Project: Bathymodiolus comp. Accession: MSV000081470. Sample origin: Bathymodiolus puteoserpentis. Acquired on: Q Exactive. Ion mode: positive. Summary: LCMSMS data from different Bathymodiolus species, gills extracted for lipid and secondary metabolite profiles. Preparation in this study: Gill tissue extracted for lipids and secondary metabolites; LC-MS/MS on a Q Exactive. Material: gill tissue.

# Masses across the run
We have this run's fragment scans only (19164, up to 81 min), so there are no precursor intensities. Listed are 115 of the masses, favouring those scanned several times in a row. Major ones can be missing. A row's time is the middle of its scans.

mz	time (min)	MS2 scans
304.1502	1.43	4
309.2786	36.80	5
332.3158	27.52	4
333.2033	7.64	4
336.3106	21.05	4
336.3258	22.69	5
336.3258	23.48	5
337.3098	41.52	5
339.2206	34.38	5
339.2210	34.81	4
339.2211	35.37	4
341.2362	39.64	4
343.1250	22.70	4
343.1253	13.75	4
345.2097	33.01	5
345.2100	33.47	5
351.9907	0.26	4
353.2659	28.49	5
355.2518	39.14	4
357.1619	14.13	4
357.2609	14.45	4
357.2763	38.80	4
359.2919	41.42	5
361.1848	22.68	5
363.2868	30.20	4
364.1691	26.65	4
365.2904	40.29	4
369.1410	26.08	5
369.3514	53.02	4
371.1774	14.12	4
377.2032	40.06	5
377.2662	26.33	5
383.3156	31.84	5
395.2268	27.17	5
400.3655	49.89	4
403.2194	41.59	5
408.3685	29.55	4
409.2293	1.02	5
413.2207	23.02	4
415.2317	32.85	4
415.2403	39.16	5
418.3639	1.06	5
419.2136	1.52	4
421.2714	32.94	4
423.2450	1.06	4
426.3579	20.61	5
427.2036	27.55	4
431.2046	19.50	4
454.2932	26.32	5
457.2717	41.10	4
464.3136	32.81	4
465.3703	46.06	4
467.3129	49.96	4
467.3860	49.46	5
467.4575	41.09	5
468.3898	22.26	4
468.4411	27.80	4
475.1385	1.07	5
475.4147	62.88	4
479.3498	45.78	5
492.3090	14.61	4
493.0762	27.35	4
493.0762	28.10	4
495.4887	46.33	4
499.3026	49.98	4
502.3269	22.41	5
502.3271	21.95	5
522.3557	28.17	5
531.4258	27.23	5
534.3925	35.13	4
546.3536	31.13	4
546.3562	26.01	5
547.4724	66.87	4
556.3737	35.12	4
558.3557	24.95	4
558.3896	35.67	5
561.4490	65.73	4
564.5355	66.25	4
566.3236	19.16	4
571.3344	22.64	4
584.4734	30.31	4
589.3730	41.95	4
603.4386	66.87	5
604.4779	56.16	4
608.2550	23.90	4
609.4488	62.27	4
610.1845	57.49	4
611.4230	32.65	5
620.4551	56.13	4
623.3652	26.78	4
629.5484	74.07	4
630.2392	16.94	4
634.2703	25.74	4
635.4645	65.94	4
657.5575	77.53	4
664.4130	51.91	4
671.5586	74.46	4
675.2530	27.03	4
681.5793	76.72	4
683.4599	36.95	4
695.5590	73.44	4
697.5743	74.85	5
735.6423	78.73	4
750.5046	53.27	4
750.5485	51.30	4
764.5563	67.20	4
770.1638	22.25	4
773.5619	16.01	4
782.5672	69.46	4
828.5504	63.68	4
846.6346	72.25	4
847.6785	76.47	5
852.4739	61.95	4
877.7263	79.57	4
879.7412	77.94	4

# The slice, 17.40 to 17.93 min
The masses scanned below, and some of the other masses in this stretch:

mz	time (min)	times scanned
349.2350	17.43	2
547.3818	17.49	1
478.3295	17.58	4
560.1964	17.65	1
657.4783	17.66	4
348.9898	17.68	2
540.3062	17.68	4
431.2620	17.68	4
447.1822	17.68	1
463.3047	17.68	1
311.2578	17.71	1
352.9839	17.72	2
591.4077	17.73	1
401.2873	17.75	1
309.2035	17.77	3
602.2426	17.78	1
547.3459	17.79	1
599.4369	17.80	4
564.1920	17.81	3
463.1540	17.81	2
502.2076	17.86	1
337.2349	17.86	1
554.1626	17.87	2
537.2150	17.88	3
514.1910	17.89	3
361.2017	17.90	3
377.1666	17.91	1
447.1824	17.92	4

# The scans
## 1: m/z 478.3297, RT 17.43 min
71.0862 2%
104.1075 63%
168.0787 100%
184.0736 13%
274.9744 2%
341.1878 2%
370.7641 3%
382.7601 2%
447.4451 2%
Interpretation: Best ion formula, uncertain: C24H49NO6P+. Estimated probability 0.75. Class: Glycerophospholipids.
Annotated peaks: 184.0736: C5H15NO4P+; 168.0787: C5H15NO3P+; 104.1075: C5H14NO+

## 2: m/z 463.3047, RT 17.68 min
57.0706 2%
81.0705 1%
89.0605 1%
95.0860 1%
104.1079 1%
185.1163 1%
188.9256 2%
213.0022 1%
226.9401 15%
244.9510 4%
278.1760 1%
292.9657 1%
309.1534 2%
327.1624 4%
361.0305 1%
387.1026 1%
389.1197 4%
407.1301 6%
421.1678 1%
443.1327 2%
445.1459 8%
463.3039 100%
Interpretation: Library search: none. No formula scored well. Small ions: 104.1079 C5H14NO+, 95.0860 C7H11+, 89.0605 C4H9O2+, 81.0705 C6H9+, 57.0706 C4H9+.

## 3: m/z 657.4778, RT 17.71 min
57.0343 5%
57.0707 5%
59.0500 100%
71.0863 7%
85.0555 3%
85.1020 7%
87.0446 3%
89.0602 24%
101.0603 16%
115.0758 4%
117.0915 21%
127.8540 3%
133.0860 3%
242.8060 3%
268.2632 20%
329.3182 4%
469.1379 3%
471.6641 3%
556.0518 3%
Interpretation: [M+H]+ of C33H68O12; best candidate, uncertain: PPG (11), CC(O)COC(C)COC(C)COC(C)COC(C)COC(C)COC(C)COC(C)COC(C)COC(C)COC(C)CO. Estimated probability 0.68. Class: Organooxygen compounds.
Chance of each structure for C33H68O12 [M+H]+: PPG (11), CC(O)COC(C)COC(C)COC(C)COC(C)COC(C)COC(C)COC(C)COC(C)COC(C)COC(C)CO, p=0.68; not listed, p=0.32
Annotated peaks: 117.0915: C6H13O2+; 101.0603: C5H9O2+; 89.0602: C4H9O2+; 85.1020: C6H13+; 71.0863: C5H11+; 59.0500: C3H7O+; 57.0707: C4H9+; 57.0343: C3H5O+

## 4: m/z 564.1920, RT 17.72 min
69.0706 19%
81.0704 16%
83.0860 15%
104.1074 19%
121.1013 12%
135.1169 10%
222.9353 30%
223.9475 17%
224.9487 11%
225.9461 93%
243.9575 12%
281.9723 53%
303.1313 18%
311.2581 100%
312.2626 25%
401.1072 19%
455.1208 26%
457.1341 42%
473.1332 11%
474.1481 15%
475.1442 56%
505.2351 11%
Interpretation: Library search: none. No formula scored well. Small ions: 135.1169 C10H15+, 121.1013 C9H13+, 104.1074 C5H14NO+, 83.0860 C6H11+, 81.0704 C6H9+, 69.0706 C5H9+. Often a marker: 104.1074 (choline); isomers are possible.

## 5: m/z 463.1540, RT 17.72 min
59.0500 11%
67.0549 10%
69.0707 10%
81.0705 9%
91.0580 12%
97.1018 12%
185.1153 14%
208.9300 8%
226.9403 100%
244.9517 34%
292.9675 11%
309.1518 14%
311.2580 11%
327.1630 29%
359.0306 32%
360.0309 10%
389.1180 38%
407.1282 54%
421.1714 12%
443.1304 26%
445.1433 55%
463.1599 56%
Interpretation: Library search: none. No formula scored well. Small ions: 97.1018 C7H13+, 81.0705 C6H9+, 69.0707 C5H9+, 67.0549 C5H7+, 59.0500 C3H7O+.

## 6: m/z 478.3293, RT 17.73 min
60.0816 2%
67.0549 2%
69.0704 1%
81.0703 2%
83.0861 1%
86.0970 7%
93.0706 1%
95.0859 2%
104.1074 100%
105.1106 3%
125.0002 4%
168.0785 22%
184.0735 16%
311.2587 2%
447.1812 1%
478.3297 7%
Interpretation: Probably LPC O-16:2, C24H48NO6P, as [M+H]+. Estimated probability 0.78.
Annotated peaks: 478.3297: C24H49NO6P+ precursor; 184.0735: C5H15NO4P+; 168.0785: C5H15NO3P+; 104.1074: C5H14NO+; 86.0970: C5H12N+

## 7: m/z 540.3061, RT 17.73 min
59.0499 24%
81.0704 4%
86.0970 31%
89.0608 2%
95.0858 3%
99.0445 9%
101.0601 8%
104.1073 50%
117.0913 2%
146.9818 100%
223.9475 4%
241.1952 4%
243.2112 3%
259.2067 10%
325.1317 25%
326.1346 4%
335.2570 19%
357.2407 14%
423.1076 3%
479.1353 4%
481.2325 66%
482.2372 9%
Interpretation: A weak lead: LPC 18:3, C26H48NO7P, [M+Na]+. Estimated probability 0.51.
Annotated peaks: 481.2325: C23H39NaO7P+ loss of C3H9N; 335.2570: C19H36NaO3+; 259.2067: C18H27O+; 146.9818: C2H5NaO4P+; 104.1073: C5H14NO+; 101.0601: C5H9O2+; 99.0445: C5H7O2+; 86.0970: C5H12N+; 59.0499: C3H7O+

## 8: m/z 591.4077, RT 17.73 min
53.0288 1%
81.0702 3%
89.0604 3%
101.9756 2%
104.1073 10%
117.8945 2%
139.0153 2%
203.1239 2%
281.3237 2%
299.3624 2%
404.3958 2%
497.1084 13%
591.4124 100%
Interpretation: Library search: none. No formula scored well. Small ions: 104.1073 C5H14NO+, 89.0604 C4H9O2+, 81.0702 C6H9+. Often a marker: 104.1073 (choline), 89.0604 (polyethylene glycol unit); isomers are possible.

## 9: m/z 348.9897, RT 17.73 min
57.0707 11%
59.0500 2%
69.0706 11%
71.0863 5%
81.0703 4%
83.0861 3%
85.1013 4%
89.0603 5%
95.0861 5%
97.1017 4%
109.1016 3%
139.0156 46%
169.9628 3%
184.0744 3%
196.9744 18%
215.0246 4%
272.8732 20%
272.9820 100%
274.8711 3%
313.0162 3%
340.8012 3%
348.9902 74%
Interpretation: [M+Na]+ of C9H18Cl3O4P; probably Tris(1-chloro-2-propyl)phosphate, CC(CCl)OP(=O)(OC(C)CCl)OC(C)CCl or a near isomer. Estimated probability 0.80. Class: Organic phosphoric acids and derivatives.
Chance of each structure for C9H18Cl3O4P [M+Na]+: Tris(1-chloro-2-propyl)phosphate, CC(CCl)OP(=O)(OC(C)CCl)OC(C)CCl, p=0.47; Tris(3-chloropropyl) phosphate, O=P(OCCCCl)(OCCCCl)OCCCCl, p=0.09; Tris(2-chloropropyl) phosphate, CC(Cl)COP(=O)(OCC(C)Cl)OCC(C)Cl, p=0.06; bis(1-chloropropan-2-yl) 2-chloropropyl phosphate, CC(Cl)COP(=O)(OC(C)CCl)OC(C)CCl, p=0.05; not listed, p=0.33
Annotated peaks: 348.9902: C9H18Cl3NaO4P+ precursor; 272.9820: C6H13Cl2NaO4P+ loss of C3H5Cl; 95.0861: C7H11+; 81.0703: C6H9+; 71.0863: C5H11+; 69.0706: C5H9+; 57.0707: C4H9+

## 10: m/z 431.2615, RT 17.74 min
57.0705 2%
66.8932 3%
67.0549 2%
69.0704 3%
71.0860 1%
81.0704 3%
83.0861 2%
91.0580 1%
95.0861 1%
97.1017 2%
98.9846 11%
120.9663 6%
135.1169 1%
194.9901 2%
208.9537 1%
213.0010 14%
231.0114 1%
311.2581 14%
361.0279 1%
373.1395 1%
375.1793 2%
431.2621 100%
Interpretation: Best ion formula, uncertain: C20H40NaO8+. Another ion of the same compound would help confirm this. Estimated probability 0.76.
Annotated peaks: 431.2621: C20H40NaO8+ precursor; 311.2581: C19H35O3+; 135.1169: C10H15+; 97.1017: C7H13+; 95.0861: C7H11+; 83.0861: C6H11+; 81.0704: C6H9+; 71.0860: C5H11+; 69.0704: C5H9+; 67.0549: C5H7+; 57.0705: C4H9+

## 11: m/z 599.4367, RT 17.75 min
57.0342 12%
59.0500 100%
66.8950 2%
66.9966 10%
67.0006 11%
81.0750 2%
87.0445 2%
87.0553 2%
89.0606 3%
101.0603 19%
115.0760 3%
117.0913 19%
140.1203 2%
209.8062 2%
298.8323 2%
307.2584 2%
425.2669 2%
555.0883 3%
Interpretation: [M+H]+ of C30H62O11; a weak lead is CC(O)COC(C)COC(C)COC(C)COC(C)COCC(C)OCC(C)OCC(C)OCC(C)OCC(C)O or something close to it. Estimated probability 0.52. Class: Organooxygen compounds.
Annotated peaks: 117.0913: C6H13O2+; 101.0603: C5H9O2+; 59.0500: C3H7O+; 57.0342: C3H5O+

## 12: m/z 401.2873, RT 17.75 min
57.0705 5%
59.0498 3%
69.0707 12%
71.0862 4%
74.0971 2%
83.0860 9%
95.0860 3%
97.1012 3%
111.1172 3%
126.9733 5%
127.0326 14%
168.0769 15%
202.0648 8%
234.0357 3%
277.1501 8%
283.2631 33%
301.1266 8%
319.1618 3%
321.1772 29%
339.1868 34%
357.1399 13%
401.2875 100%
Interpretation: Best ion formula, uncertain: C18H37N6O4+. This spectrum alone may not be enough to confirm it.

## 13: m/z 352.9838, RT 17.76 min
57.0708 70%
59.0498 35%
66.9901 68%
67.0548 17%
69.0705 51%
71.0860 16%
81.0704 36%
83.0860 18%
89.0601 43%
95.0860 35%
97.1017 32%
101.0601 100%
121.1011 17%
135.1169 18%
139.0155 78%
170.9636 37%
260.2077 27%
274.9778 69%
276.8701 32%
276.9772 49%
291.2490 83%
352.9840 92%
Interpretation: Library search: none. No formula scored well. Small ions: 135.1169 C10H15+, 121.1011 C9H13+, 101.0601 C5H9O2+, 97.1017 C7H13+, 95.0860 C7H11+, 89.0601 C4H9O2+, 83.0860 C6H11+, 81.0704 C6H9+, 71.0860 C5H11+, 69.0705 C5H9+, 67.0548 C5H7+, 59.0498 C3H7O+. Often a marker: 89.0601 (polyethylene glycol unit); isomers are possible.

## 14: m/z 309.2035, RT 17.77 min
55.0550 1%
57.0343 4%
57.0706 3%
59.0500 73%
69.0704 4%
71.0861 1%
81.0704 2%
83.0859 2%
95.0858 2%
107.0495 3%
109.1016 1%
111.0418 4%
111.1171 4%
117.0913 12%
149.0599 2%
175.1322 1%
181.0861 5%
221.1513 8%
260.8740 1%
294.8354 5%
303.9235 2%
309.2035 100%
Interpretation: [M+Na]+ of C16H30O4; best candidate, uncertain: 2,2,4-Trimethyl-1,3-pentadienol diisobutyrate, CC(C)C(=O)OCC(C)(C)C(OC(=O)C(C)C)C(C)C. Estimated probability 0.52.
Chance of each structure for C16H30O4 [M+Na]+: 2,2,4-Trimethyl-1,3-pentadienol diisobutyrate, CC(C)C(=O)OCC(C)(C)C(OC(=O)C(C)C)C(C)C, p=0.52; not listed, p=0.48
Annotated peaks: 309.2035: C16H30NaO4+ precursor; 221.1513: C12H22NaO2+ loss of C4H8O2; 117.0913: C6H13O2+; 111.1171: C8H15+; 111.0418: C4H8NaO2+; 107.0495: C7H7O+; 69.0704: C5H9+; 59.0500: C3H7O+; 57.0706: C4H9+; 57.0343: C3H5O+

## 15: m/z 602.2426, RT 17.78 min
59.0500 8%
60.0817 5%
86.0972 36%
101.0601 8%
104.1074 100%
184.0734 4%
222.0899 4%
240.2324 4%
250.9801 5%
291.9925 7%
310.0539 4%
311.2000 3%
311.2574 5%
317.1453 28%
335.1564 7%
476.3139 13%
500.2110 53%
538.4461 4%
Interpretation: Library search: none. Ranked ion formulas (unconfirmed): C25H41NNaO14+, score 0.34. Small ions: 104.1074 C5H14NO+, 101.0601 C5H9O2+, 86.0972 C5H12N+. Often a marker: 104.1074 (choline); isomers are possible.

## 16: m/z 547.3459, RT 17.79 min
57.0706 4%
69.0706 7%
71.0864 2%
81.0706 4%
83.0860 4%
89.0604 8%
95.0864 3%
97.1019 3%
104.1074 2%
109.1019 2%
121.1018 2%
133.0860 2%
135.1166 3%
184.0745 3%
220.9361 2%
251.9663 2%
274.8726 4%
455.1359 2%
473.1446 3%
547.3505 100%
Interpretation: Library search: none. No formula scored well. Small ions: 133.0860 C6H13O3+, 121.1018 C9H13+, 109.1019 C8H13+, 104.1074 C5H14NO+, 97.1019 C7H13+, 95.0864 C7H11+, 89.0604 C4H9O2+, 83.0860 C6H11+, 81.0706 C6H9+, 69.0706 C5H9+, 57.0706 C4H9+. Often a marker: 133.0860 (polyethylene glycol unit), 104.1074 (choline), 89.0604 (polyethylene glycol unit); isomers are possible.

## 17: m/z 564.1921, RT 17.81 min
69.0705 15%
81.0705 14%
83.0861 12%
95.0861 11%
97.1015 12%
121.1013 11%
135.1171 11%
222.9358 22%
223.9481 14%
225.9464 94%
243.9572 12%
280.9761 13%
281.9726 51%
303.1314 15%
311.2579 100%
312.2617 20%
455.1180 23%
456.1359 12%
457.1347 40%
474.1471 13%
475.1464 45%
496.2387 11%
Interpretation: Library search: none. No formula scored well. Small ions: 135.1171 C10H15+, 121.1013 C9H13+, 97.1015 C7H13+, 95.0861 C7H11+, 83.0861 C6H11+, 81.0705 C6H9+, 69.0705 C5H9+.

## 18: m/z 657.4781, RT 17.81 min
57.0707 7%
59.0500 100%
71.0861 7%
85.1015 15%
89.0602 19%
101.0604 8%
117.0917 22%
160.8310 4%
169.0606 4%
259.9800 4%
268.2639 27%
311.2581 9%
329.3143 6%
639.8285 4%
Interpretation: [M+H]+ of C33H68O12; best candidate, uncertain: PPG (11), CC(O)COC(C)COC(C)COC(C)COC(C)COC(C)COC(C)COC(C)COC(C)COC(C)COC(C)CO. Estimated probability 0.67. Class: Organooxygen compounds.
Chance of each structure for C33H68O12 [M+H]+: PPG (11), CC(O)COC(C)COC(C)COC(C)COC(C)COC(C)COC(C)COC(C)COC(C)COC(C)COC(C)CO, p=0.67; not listed, p=0.33
Annotated peaks: 311.2581: C19H35O3+; 117.0917: C6H13O2+; 101.0604: C5H9O2+; 89.0602: C4H9O2+; 85.1015: C6H13+; 71.0861: C5H11+; 59.0500: C3H7O+; 57.0707: C4H9+

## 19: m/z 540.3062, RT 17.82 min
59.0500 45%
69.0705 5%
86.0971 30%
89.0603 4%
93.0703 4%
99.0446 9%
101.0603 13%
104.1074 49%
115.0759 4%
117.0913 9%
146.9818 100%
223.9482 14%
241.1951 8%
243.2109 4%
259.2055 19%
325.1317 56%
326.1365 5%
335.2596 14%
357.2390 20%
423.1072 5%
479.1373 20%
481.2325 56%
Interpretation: A weak lead: LPC 18:3, C26H48NO7P, [M+Na]+. Estimated probability 0.51.
Annotated peaks: 481.2325: C23H39NaO7P+ loss of C3H9N; 335.2596: C21H35O3+; 241.1951: C18H25+; 146.9818: C2H5NaO4P+; 117.0913: C6H13O2+; 104.1074: C5H14NO+; 101.0603: C5H9O2+; 99.0446: C5H7O2+; 86.0971: C5H12N+; 69.0705: C5H9+; 59.0500: C3H7O+

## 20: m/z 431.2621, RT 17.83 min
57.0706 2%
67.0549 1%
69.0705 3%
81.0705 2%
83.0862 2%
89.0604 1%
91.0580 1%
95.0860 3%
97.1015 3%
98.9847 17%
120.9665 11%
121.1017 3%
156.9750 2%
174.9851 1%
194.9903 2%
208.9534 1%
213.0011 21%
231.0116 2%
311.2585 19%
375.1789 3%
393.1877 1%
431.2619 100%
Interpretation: Best ion formula, uncertain: C20H40NaO8+. Another ion of the same compound would help confirm this. Estimated probability 0.66.
Annotated peaks: 431.2619: C20H40NaO8+ precursor; 311.2585: C19H35O3+; 121.1017: C9H13+; 97.1015: C7H13+; 95.0860: C7H11+; 89.0604: C4H9O2+; 83.0862: C6H11+; 81.0705: C6H9+; 69.0705: C5H9+; 67.0549: C5H7+; 57.0706: C4H9+

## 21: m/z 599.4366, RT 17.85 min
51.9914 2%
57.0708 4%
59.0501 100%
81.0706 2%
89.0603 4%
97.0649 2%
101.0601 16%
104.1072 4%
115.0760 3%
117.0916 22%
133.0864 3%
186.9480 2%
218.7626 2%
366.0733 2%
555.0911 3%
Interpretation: [M+H]+ of C30H62O11; a weak lead is CC(O)COC(C)COC(C)COC(C)COC(C)COCC(C)OCC(C)OCC(C)OCC(C)OCC(C)O or something close to it. Estimated probability 0.52. Class: Organooxygen compounds.
Annotated peaks: 117.0916: C6H13O2+; 101.0601: C5H9O2+; 89.0603: C4H9O2+; 59.0501: C3H7O+; 57.0708: C4H9+

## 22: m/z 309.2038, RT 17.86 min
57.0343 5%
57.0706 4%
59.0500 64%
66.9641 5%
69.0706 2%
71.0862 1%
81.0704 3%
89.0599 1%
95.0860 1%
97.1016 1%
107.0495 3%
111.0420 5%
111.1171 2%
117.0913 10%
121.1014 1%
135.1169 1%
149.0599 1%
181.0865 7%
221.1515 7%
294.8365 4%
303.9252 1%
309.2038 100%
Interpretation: [M+Na]+ of C16H30O4; best candidate, uncertain: 2,2,4-Trimethyl-1,3-pentadienol diisobutyrate, CC(C)C(=O)OCC(C)(C)C(OC(=O)C(C)C)C(C)C. Estimated probability 0.51.
Chance of each structure for C16H30O4 [M+Na]+: 2,2,4-Trimethyl-1,3-pentadienol diisobutyrate, CC(C)C(=O)OCC(C)(C)C(OC(=O)C(C)C)C(C)C, p=0.51; not listed, p=0.49
Annotated peaks: 309.2038: C16H30NaO4+ precursor; 221.1515: C12H22NaO2+ loss of C4H8O2; 117.0913: C6H13O2+; 111.0420: C4H8NaO2+; 107.0495: C7H7O+; 81.0704: C6H9+; 59.0500: C3H7O+; 57.0706: C4H9+; 57.0343: C3H5O+

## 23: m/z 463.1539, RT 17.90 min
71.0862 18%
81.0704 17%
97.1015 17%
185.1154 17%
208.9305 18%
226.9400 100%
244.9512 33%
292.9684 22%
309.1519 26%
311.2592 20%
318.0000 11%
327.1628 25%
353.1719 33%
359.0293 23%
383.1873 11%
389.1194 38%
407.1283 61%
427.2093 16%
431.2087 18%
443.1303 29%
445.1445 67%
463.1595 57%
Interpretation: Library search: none. No formula scored well. Losses from the precursor: H2O to 445.1445. Small ions: 97.1015 C7H13+, 81.0704 C6H9+, 71.0862 C5H11+.

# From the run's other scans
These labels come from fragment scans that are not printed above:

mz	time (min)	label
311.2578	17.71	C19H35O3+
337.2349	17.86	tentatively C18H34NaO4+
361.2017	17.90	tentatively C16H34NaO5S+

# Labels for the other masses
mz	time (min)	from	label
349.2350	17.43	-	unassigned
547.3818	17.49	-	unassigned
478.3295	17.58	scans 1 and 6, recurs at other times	likely LPC O-16:2, C24H48NO6P [M+H]+ (perhaps background, or a peak's tail)
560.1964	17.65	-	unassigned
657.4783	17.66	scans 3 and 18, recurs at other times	tentatively PPG (11), C33H68O12 [M+H]+, usually a lab contaminant (perhaps background, or a peak's tail)
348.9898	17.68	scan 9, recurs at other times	likely Tris(1-chloro-2-propyl)phosphate or an isomer, C9H18Cl3O4P [M+Na]+, usually a lab contaminant (perhaps background, or a peak's tail)
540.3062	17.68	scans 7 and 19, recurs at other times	tentatively LPC 18:3, C26H48NO7P [M+Na]+ (perhaps background, or a peak's tail)
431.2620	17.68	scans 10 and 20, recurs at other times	tentatively C20H40NaO8+ (perhaps background, or a peak's tail)
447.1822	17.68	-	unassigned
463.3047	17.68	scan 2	unassigned
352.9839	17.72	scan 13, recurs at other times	unassigned (perhaps background, or a peak's tail)
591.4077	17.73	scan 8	unassigned
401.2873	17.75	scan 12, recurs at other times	tentatively C18H37N6O4+ (perhaps background, or a peak's tail)
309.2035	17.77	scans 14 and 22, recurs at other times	tentatively 2,2,4-Trimethyl-1,3-pentadienol diisobutyrate, C16H30O4 [M+Na]+, usually a lab contaminant (perhaps background, or a peak's tail)
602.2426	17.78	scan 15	unassigned
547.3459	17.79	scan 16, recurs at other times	unassigned (perhaps background, or a peak's tail)
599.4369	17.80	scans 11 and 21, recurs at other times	tentatively CC(O)COC(C)COC(C)COC(C)COC(C)COCC(C)OCC(C)OCC(C)OCC(C)OCC(C)O or an isomer, C30H62O11 [M+H]+, usually a lab contaminant (perhaps background, or a peak's tail)
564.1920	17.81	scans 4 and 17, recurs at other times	unassigned (perhaps background, or a peak's tail)
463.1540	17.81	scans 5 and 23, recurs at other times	unassigned (perhaps background, or a peak's tail)
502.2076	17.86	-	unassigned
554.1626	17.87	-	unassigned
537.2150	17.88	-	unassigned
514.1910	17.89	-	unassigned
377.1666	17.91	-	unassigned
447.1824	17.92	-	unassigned